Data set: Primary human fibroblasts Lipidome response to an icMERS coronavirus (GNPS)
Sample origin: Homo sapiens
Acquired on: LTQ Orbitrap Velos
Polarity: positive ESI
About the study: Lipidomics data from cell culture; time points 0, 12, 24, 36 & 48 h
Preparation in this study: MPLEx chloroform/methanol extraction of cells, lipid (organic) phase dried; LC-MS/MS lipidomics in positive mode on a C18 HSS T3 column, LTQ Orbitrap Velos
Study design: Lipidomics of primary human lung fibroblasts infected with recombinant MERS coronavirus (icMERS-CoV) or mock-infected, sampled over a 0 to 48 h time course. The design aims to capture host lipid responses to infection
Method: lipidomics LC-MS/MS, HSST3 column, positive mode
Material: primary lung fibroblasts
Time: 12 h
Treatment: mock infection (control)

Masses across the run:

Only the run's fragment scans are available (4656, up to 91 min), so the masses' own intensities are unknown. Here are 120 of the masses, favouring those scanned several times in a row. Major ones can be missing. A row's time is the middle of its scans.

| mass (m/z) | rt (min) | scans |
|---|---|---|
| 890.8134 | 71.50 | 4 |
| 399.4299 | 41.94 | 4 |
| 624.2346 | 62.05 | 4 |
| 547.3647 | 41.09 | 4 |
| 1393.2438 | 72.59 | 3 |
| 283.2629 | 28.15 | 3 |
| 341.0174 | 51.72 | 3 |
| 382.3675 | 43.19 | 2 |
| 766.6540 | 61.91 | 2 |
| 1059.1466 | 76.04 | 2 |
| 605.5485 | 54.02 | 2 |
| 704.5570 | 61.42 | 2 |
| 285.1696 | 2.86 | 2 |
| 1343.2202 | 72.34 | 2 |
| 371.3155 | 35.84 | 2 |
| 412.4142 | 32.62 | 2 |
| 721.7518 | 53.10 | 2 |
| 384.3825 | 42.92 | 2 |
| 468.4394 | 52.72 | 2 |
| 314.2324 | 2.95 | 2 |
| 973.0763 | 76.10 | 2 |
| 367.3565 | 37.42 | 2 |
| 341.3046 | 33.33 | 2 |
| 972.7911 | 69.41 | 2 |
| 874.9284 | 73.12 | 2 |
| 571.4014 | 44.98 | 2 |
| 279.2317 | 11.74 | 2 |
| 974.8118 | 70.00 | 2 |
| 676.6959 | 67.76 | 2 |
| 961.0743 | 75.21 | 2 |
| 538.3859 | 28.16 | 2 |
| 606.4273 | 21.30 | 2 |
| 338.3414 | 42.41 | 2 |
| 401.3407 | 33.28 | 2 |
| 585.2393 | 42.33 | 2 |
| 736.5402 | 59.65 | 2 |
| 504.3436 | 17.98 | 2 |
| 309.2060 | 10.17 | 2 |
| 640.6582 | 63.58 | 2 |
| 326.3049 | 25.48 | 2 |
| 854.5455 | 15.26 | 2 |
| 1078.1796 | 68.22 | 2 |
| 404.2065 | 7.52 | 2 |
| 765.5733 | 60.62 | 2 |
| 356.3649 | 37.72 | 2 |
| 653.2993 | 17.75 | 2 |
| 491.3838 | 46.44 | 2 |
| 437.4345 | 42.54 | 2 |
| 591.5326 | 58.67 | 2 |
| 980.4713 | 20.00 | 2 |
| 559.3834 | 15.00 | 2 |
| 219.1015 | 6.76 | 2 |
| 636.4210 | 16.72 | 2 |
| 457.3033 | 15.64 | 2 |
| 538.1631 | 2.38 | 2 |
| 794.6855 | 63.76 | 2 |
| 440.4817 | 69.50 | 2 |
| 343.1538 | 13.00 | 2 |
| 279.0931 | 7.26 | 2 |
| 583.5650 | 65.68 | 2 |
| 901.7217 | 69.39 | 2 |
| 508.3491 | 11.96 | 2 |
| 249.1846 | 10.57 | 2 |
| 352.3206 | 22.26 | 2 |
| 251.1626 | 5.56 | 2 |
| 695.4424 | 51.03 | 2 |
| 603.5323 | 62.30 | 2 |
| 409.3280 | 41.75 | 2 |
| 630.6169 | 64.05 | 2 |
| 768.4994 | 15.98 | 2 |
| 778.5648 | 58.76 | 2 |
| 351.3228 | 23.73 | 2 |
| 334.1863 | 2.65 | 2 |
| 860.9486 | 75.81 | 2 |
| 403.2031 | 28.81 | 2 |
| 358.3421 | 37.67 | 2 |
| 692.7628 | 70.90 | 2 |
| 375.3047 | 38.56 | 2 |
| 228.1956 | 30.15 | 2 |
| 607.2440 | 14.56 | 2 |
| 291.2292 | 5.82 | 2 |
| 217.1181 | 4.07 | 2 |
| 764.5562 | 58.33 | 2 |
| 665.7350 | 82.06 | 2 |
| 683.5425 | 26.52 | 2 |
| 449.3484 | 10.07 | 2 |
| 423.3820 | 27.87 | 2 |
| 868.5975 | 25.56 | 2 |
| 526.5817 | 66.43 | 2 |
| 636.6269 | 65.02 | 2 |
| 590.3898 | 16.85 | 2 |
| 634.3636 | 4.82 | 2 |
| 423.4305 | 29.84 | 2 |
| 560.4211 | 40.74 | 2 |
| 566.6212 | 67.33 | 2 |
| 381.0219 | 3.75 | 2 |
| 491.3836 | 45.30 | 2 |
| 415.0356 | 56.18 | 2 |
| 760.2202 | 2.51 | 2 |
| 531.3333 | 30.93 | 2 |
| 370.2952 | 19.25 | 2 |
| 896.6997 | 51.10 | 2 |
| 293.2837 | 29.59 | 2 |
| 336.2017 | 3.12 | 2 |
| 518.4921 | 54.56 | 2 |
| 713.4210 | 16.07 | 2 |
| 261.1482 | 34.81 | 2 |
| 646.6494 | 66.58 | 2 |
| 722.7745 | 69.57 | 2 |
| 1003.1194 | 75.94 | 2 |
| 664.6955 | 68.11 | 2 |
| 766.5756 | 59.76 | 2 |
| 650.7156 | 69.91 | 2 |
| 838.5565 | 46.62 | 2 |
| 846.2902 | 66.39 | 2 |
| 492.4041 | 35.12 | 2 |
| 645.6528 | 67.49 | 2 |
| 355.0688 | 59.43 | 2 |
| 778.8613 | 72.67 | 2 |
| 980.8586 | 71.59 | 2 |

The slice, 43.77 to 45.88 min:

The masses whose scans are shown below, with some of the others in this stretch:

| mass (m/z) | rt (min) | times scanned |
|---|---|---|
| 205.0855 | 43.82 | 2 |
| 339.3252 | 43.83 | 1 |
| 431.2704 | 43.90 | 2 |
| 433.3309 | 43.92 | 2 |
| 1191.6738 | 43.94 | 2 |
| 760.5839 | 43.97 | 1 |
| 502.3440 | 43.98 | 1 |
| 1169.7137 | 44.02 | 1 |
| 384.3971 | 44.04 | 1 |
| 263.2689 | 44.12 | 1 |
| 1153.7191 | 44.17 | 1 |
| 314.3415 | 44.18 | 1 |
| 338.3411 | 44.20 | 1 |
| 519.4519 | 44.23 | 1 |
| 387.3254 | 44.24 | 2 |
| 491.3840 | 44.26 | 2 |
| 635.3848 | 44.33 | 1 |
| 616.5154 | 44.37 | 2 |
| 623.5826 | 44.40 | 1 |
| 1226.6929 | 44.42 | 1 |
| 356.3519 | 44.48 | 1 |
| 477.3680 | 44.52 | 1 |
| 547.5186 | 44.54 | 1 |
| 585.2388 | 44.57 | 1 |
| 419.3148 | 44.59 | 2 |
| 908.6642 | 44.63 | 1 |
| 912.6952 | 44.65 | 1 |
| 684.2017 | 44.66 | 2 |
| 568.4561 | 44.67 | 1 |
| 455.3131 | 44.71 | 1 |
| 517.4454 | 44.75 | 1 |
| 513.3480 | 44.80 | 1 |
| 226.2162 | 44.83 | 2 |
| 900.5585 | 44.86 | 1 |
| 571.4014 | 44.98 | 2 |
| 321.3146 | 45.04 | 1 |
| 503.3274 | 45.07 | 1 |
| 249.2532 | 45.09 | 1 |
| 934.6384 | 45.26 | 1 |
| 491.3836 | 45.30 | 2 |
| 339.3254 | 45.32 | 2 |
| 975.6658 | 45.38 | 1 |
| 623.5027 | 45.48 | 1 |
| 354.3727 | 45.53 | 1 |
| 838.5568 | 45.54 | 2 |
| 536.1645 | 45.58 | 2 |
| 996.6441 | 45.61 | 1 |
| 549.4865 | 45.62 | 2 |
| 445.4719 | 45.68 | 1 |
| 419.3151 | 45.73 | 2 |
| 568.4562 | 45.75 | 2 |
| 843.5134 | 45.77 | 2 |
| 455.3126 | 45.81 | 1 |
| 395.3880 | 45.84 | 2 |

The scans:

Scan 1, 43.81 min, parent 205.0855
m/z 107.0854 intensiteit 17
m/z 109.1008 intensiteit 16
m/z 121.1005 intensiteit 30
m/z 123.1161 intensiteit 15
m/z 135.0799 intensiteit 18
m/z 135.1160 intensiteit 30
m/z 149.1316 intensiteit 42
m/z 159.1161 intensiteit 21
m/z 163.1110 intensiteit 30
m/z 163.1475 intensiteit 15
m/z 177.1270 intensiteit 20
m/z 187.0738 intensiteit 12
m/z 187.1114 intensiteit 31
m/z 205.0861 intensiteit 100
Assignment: Ion formula C12H13O3+; adduct and structure open.

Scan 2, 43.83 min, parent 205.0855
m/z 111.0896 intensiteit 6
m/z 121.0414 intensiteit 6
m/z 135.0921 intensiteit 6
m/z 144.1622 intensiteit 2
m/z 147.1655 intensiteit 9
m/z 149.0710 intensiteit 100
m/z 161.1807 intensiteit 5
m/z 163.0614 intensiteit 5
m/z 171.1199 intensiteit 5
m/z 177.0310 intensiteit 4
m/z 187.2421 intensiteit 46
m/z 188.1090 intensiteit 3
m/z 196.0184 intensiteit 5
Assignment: Ion formula C12H13O3+; adduct and structure open. This scan alone may not settle the call. Some main peaks are unassigned, so the spectrum may be mixed.

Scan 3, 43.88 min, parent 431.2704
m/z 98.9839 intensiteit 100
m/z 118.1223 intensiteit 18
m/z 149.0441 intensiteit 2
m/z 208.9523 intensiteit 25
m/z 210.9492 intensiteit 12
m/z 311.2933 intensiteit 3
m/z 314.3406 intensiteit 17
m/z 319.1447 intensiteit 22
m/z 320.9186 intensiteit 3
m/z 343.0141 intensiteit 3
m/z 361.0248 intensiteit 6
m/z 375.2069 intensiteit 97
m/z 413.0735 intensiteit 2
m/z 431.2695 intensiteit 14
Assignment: Mass differences fit C4H8 to 375.2069. Fragments with one fitting formula: 118.1223 C6H16NO+.

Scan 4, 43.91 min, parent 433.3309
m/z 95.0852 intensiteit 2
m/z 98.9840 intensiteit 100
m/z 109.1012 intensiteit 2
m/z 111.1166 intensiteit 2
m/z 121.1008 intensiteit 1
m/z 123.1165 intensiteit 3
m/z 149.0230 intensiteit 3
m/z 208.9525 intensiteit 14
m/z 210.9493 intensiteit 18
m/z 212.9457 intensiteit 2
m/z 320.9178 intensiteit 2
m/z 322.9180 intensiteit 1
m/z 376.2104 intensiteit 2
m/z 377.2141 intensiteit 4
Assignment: Ion formula probably C27H45O4+. This scan alone may not settle the call. Some main peaks are unassigned, so the spectrum may be mixed.

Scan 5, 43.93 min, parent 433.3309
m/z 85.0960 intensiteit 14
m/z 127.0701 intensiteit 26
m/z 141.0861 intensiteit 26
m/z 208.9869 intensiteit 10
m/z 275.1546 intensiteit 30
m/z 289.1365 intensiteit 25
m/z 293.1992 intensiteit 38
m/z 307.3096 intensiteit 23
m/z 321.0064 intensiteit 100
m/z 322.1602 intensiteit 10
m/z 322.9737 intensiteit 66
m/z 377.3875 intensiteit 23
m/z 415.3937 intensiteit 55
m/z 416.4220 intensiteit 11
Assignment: Ion formula probably C27H45O4+. Some main peaks are unassigned, so the spectrum may be mixed.

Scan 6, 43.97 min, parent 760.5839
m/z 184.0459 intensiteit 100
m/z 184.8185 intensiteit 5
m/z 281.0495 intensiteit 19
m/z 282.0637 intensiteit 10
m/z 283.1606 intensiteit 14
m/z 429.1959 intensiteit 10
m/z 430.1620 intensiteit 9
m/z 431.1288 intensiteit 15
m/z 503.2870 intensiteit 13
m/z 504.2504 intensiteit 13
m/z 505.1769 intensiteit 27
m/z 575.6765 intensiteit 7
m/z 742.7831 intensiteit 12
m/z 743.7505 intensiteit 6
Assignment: Ion formula probably C42H83NO8P+.

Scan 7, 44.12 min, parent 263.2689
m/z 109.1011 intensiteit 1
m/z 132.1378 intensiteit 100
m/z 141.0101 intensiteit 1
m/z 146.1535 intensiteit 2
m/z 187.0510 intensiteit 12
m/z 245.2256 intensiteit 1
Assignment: Ion formula probably C14H35N2O2+.
Annotated peaks: m/z 132.1378 C7H18NO+

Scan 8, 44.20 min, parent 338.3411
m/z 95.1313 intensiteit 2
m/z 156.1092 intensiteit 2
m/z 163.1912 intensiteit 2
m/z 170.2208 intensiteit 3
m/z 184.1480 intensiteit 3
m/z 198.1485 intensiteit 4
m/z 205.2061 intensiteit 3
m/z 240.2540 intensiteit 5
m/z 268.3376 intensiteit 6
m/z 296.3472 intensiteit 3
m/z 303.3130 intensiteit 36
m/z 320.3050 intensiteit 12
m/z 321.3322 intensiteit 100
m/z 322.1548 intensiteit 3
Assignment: Ion formula C22H44NO+; adduct and structure open. This scan alone may not settle the call.

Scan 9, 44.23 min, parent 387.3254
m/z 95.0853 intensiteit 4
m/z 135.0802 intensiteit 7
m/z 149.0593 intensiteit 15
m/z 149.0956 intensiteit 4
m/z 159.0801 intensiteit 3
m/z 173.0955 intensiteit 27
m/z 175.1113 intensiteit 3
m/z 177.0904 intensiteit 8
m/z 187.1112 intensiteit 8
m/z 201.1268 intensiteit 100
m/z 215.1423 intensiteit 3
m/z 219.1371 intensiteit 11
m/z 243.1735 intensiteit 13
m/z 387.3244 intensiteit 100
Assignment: Ion formula probably C26H43O2+.
Annotated peaks: m/z 387.3244 C26H43O2+ (precursor); m/z 243.1735 C17H23O+; m/z 219.1371 C14H19O2+; m/z 201.1268 C14H17O+; m/z 187.1112 C13H15O+; m/z 177.0904 C11H13O2+; m/z 173.0955 C12H13O+; m/z 149.0593 C9H9O2+; m/z 135.0802 C9H11O+

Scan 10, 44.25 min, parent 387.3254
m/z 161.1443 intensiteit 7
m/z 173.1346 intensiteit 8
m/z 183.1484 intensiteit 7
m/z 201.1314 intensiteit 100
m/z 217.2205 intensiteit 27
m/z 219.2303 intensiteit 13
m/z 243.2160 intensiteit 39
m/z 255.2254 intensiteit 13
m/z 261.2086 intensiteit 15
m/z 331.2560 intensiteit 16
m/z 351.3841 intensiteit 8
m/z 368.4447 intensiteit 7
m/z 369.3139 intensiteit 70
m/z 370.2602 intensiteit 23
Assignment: Mass differences fit H2O to 369.3139.

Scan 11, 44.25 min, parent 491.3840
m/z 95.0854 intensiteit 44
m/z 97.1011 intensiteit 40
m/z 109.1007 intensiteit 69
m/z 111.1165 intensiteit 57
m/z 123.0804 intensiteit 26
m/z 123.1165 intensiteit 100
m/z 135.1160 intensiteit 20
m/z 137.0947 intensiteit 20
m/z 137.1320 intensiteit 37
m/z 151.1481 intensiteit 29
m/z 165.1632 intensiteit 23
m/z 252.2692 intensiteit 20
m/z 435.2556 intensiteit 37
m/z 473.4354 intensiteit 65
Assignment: Fragments with one fitting formula: 165.1632 C12H21+, 151.1481 C11H19+, 137.1320 C10H17+, 135.1160 C10H15+, 123.1165 C9H15+, 111.1165 C8H15+, 109.1007 C8H13+, 97.1011 C7H13+, 95.0854 C7H11+.

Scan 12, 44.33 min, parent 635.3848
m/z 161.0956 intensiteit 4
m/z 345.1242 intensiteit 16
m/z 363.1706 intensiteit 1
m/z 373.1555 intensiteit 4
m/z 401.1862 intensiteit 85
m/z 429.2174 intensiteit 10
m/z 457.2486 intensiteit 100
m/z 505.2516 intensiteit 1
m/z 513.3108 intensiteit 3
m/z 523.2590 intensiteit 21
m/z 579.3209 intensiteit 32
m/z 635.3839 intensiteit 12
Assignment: Mass differences fit C4H8 to 579.3209. Ranked ion formulas (unconfirmed): C39H56O5P+, score 0.18.

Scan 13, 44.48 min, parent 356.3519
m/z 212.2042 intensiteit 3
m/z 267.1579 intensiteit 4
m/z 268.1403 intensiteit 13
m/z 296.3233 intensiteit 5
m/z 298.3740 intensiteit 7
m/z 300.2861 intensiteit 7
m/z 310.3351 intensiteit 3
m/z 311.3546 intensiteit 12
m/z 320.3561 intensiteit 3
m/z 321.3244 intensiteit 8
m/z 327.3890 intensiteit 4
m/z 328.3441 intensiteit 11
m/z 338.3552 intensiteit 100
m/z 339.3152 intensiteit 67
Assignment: Ion formula C22H46NO2+; adduct and structure open.

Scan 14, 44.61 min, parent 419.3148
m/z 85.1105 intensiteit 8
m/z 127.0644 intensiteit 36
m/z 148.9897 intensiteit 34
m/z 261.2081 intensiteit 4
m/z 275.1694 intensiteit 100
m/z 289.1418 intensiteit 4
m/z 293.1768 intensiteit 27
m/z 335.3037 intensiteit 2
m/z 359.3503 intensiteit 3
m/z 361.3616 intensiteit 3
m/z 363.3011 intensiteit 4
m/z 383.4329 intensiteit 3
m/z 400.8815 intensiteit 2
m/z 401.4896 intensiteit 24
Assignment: Ion formula probably C26H43O4+. Some main peaks are unassigned, so the spectrum may be mixed.

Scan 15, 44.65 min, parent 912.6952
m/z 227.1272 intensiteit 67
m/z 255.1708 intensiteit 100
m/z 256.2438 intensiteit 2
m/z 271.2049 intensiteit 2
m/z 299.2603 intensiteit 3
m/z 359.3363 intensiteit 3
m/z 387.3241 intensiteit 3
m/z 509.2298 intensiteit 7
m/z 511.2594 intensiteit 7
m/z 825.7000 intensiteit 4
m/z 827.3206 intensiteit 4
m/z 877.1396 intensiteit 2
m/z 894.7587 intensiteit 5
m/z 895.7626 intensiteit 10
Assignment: Ion formula C48H98NO14+; adduct and structure open. This scan alone may not settle the call. Some main peaks are unassigned, so the spectrum may be mixed.

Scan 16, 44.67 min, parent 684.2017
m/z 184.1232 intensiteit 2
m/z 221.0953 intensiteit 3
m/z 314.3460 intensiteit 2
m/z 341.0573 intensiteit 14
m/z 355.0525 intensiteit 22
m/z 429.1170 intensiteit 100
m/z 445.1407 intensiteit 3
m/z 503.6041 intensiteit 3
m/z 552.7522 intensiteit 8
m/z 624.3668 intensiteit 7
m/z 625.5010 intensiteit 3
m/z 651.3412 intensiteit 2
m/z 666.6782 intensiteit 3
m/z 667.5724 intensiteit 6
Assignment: Reads as siloxane background ion. This scan alone may not settle the call.

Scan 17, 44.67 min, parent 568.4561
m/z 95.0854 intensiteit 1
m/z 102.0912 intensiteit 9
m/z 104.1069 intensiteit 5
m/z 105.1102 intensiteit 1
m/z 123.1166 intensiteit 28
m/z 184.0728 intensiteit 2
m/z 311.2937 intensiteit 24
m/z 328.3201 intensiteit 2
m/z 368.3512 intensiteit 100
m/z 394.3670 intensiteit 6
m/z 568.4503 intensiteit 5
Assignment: Likely formula C33H61NO6 ([M+H]+, ion C33H62NO6+). Class: Fatty Acyls.
Annotated peaks: m/z 568.4503 C33H62NO6+ (precursor); m/z 394.3670 C25H48NO2+; m/z 368.3512 C23H46NO2+; m/z 311.2937 C20H39O2+; m/z 123.1166 C9H15+; m/z 104.1069 C5H14NO+; m/z 102.0912 C5H12NO+
Chance of each structure for C33H61NO6 [M+H]+: CCCCCCCCCCCCCCCCCC(=O)OCCN1C(C)(C)CC(OC(=O)CCC(=O)O)CC1(C)C (in silico) (22%); other (78%)

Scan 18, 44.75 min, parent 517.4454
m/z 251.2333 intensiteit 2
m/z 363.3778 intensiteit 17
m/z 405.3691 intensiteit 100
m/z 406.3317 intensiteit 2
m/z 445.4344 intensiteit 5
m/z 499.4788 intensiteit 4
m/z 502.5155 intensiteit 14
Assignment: Ranked ion formulas (unconfirmed): C30H61O6+, score 0.33.

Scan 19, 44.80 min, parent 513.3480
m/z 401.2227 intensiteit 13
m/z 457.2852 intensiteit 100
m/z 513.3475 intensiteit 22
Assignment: Ion formula probably C32H50O3P+.
Annotated peaks: m/z 513.3475 C32H50O3P+ (precursor); m/z 457.2852 C28H42O3P+; m/z 401.2227 C24H34O3P+
Chance of each structure for C32H49O3P [M+H]+: CC(C)COp1oc2c(C(C)(C)C)cc(C(C)(C)C)cc2c2cc(C(C)(C)C)cc(C(C)(C)C)c2o1 (12%); CCCCOp1oc2c(C(C)(C)C)cc(C(C)(C)C)cc2c2cc(C(C)(C)C)cc(C(C)(C)C)c2o1 (in silico) (8%); CC(C)COp1oc2c(CC(C)C)cc(CC(C)C)cc2c2cc(CC(C)C)cc(CC(C)C)c2o1 (4%); other (76%)

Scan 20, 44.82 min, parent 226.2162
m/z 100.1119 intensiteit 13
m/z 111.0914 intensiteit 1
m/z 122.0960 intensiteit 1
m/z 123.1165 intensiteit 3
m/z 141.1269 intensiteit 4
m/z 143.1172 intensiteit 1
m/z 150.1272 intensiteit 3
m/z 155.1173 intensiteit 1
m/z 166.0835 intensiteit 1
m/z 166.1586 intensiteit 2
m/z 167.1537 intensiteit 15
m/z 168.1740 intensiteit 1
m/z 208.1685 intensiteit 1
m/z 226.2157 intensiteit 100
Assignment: Ion formula probably C14H28NO+. This spectrum alone may not be enough to confirm it.
Annotated peaks: m/z 226.2157 C14H28NO+ (precursor); m/z 168.1740 C11H22N+; m/z 166.1586 C11H20N+; m/z 141.1269 C9H17O+; m/z 123.1165 C9H15+; m/z 122.0960 C8H12N+; m/z 100.1119 C6H14N+

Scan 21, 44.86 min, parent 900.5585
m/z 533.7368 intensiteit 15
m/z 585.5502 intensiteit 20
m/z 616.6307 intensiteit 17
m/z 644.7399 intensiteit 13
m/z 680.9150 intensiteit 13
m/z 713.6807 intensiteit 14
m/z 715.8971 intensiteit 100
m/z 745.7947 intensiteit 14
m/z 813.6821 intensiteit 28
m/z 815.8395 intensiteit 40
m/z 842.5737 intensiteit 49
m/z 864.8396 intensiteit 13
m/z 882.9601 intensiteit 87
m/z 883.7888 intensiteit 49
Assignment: Ion formula probably C47H83NO13P+. Another ion of the same compound would help confirm this.

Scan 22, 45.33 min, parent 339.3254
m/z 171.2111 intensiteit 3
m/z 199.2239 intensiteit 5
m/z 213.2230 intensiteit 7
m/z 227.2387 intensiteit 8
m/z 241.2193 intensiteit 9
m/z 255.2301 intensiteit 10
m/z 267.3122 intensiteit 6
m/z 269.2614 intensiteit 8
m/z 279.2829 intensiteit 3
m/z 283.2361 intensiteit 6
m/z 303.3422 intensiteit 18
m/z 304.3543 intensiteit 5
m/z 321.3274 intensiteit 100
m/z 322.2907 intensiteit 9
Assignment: Ion formula probably C22H43O2+. Some main peaks are unassigned, so the spectrum may be mixed.

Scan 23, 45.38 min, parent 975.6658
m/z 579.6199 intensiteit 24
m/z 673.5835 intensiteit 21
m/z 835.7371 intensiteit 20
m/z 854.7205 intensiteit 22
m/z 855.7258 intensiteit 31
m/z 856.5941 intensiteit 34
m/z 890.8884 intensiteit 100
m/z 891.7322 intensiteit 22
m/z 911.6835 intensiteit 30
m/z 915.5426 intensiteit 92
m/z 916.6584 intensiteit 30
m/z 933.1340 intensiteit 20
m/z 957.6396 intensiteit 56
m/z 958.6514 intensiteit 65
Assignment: Ion formula probably C58H91N2O10+. Another ion of the same compound would help confirm this.

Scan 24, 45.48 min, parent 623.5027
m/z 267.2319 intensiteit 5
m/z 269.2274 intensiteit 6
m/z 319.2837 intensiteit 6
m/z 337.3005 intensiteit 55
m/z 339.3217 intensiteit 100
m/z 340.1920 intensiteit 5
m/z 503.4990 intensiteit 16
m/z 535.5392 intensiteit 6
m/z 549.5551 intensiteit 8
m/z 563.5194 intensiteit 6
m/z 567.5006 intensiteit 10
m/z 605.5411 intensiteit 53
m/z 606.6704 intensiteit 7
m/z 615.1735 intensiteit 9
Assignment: Ion formula C41H67O4+; adduct and structure open. This scan alone may not settle the call. Some main peaks are unassigned, so the spectrum may be mixed.

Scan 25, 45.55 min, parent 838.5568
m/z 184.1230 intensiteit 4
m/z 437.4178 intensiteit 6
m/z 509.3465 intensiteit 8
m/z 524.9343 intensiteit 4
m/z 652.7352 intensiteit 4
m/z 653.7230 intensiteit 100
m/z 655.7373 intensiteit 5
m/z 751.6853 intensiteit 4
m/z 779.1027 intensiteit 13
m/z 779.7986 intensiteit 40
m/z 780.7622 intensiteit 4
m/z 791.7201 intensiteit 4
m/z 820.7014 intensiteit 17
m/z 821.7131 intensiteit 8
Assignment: Ion formula probably C46H81NO10P+. Some main peaks are unassigned, so the spectrum may be mixed.

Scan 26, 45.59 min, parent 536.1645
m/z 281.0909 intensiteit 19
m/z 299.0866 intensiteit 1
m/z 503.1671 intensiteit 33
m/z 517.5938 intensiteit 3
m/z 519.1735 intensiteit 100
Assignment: Reads as siloxane background ion. This scan alone may not settle the call.

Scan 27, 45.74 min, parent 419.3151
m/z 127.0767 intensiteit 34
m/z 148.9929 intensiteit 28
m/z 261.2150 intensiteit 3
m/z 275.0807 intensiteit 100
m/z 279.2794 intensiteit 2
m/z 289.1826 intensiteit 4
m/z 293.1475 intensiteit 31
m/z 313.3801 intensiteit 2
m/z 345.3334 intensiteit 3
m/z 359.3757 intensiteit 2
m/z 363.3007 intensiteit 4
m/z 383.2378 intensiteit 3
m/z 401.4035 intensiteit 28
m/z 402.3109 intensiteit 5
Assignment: Ion formula C26H43O4+; adduct and structure open. This scan alone may not settle the call. Some main peaks are unassigned, so the spectrum may be mixed.

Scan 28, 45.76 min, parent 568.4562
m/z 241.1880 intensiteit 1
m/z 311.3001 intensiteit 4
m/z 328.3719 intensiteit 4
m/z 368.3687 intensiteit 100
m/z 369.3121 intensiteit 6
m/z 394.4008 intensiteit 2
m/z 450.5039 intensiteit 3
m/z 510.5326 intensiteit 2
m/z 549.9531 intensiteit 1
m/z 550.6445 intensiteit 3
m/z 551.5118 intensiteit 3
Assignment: Ion formula probably C33H62NO6+. This scan alone may not settle the call. Some main peaks are unassigned, so the spectrum may be mixed.

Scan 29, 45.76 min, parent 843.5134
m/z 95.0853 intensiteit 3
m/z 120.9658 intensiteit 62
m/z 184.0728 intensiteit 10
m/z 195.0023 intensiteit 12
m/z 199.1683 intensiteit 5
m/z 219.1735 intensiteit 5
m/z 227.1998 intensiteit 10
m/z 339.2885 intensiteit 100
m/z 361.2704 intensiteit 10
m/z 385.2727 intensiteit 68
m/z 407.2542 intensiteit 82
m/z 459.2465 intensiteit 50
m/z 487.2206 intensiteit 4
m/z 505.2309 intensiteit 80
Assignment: Likely formula C46H77O10P ([M+Na]+, ion C46H77NaO10P+). Class: Glycerophospholipids.
Annotated peaks: m/z 227.1998 C14H27O2+; m/z 219.1735 C15H23O+; m/z 199.1683 C12H23O2+; m/z 195.0023 C3H9NaO6P+

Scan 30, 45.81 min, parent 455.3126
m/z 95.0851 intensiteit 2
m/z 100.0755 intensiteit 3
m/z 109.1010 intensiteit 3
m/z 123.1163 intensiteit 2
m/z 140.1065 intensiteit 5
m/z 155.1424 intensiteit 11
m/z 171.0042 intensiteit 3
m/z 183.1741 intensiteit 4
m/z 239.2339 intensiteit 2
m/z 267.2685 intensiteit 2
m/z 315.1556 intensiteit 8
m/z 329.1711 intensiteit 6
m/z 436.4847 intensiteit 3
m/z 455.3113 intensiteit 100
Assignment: Fragments with one fitting formula: 123.1163 C9H15+, 109.1010 C8H13+, 95.0851 C7H11+. Ranked ion formulas (unconfirmed): C24H43N2O6+, score 0.10.

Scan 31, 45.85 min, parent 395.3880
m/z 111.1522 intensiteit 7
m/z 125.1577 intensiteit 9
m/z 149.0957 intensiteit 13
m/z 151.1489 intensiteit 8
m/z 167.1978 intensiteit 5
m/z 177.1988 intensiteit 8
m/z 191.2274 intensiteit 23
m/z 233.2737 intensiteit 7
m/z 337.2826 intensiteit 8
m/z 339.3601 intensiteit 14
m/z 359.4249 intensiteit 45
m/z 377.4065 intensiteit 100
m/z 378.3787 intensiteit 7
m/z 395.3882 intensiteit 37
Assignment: Ion formula C26H51O2+; adduct and structure open. This scan alone may not settle the call. Some main peaks are unassigned, so the spectrum may be mixed.

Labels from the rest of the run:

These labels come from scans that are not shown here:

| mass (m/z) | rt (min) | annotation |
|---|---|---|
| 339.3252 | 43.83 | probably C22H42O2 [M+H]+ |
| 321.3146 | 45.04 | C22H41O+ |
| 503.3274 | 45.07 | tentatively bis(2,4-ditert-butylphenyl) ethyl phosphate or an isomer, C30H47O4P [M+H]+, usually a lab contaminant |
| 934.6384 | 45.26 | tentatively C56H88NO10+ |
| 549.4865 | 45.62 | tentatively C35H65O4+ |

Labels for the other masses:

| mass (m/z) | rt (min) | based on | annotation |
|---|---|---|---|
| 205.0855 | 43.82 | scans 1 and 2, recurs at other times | probably C12H13O3+ (perhaps background, or a peak's tail) |
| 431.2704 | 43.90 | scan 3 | unlabelled |
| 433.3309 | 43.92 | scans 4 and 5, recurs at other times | tentatively C27H45O4+ (the spectrum may be mixed) (perhaps background, or a peak's tail) |
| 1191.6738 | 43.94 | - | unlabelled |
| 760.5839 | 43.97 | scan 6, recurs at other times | tentatively C42H83NO8P+ (perhaps background, or a peak's tail) |
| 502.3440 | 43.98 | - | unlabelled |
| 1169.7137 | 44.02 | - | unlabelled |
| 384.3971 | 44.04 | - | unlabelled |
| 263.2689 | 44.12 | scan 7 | tentatively C14H35N2O2+ |
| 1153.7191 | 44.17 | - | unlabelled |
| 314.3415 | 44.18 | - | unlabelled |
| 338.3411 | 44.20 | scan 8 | probably C22H44NO+ |
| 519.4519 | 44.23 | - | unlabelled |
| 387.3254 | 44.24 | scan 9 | tentatively C26H43O2+ |
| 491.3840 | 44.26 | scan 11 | unlabelled |
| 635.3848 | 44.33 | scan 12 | unlabelled |
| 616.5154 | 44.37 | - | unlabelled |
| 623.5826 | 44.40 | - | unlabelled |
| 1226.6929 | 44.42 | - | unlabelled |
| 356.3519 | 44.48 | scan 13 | probably C22H46NO2+ |
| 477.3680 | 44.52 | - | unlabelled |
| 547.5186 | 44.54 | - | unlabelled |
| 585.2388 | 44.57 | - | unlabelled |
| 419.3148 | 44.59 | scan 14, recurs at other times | tentatively C26H43O4+ (the spectrum may be mixed) (perhaps background, or a peak's tail) |
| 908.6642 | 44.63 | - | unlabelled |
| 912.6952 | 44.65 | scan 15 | probably C48H98NO14+ (the spectrum may be mixed) |
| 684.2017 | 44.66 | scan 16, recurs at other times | probably a siloxane background ion (perhaps background, or a peak's tail) |
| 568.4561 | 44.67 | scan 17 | probably C33H61NO6 [M+H]+ |
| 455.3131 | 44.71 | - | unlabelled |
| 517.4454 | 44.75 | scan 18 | unlabelled |
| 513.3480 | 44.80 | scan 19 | tentatively C32H50O3P+ |
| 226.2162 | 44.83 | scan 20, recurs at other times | tentatively C14H28NO+ (perhaps background, or a peak's tail) |
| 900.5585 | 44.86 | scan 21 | tentatively C47H83NO13P+ |
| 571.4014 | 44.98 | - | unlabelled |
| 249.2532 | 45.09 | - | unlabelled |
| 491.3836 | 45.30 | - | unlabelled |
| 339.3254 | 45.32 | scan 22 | tentatively C22H43O2+ (the spectrum may be mixed) |
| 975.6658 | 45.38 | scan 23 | tentatively C58H91N2O10+ |
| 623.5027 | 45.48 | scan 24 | probably C41H67O4+ (the spectrum may be mixed) |
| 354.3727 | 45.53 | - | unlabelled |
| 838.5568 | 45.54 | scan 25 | tentatively C46H81NO10P+ (the spectrum may be mixed) |
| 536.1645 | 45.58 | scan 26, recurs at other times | probably a siloxane background ion (perhaps background, or a peak's tail) |
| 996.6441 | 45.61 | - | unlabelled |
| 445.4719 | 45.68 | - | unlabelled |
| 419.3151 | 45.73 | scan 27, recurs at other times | probably C26H43O4+ (the spectrum may be mixed) (perhaps background, or a peak's tail) |
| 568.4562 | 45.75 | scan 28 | tentatively C33H62NO6+ (the spectrum may be mixed) |
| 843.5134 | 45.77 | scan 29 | probably C46H77O10P [M+Na]+ |
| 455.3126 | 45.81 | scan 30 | unlabelled |
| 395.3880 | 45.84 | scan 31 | probably C26H51O2+ (the spectrum may be mixed) |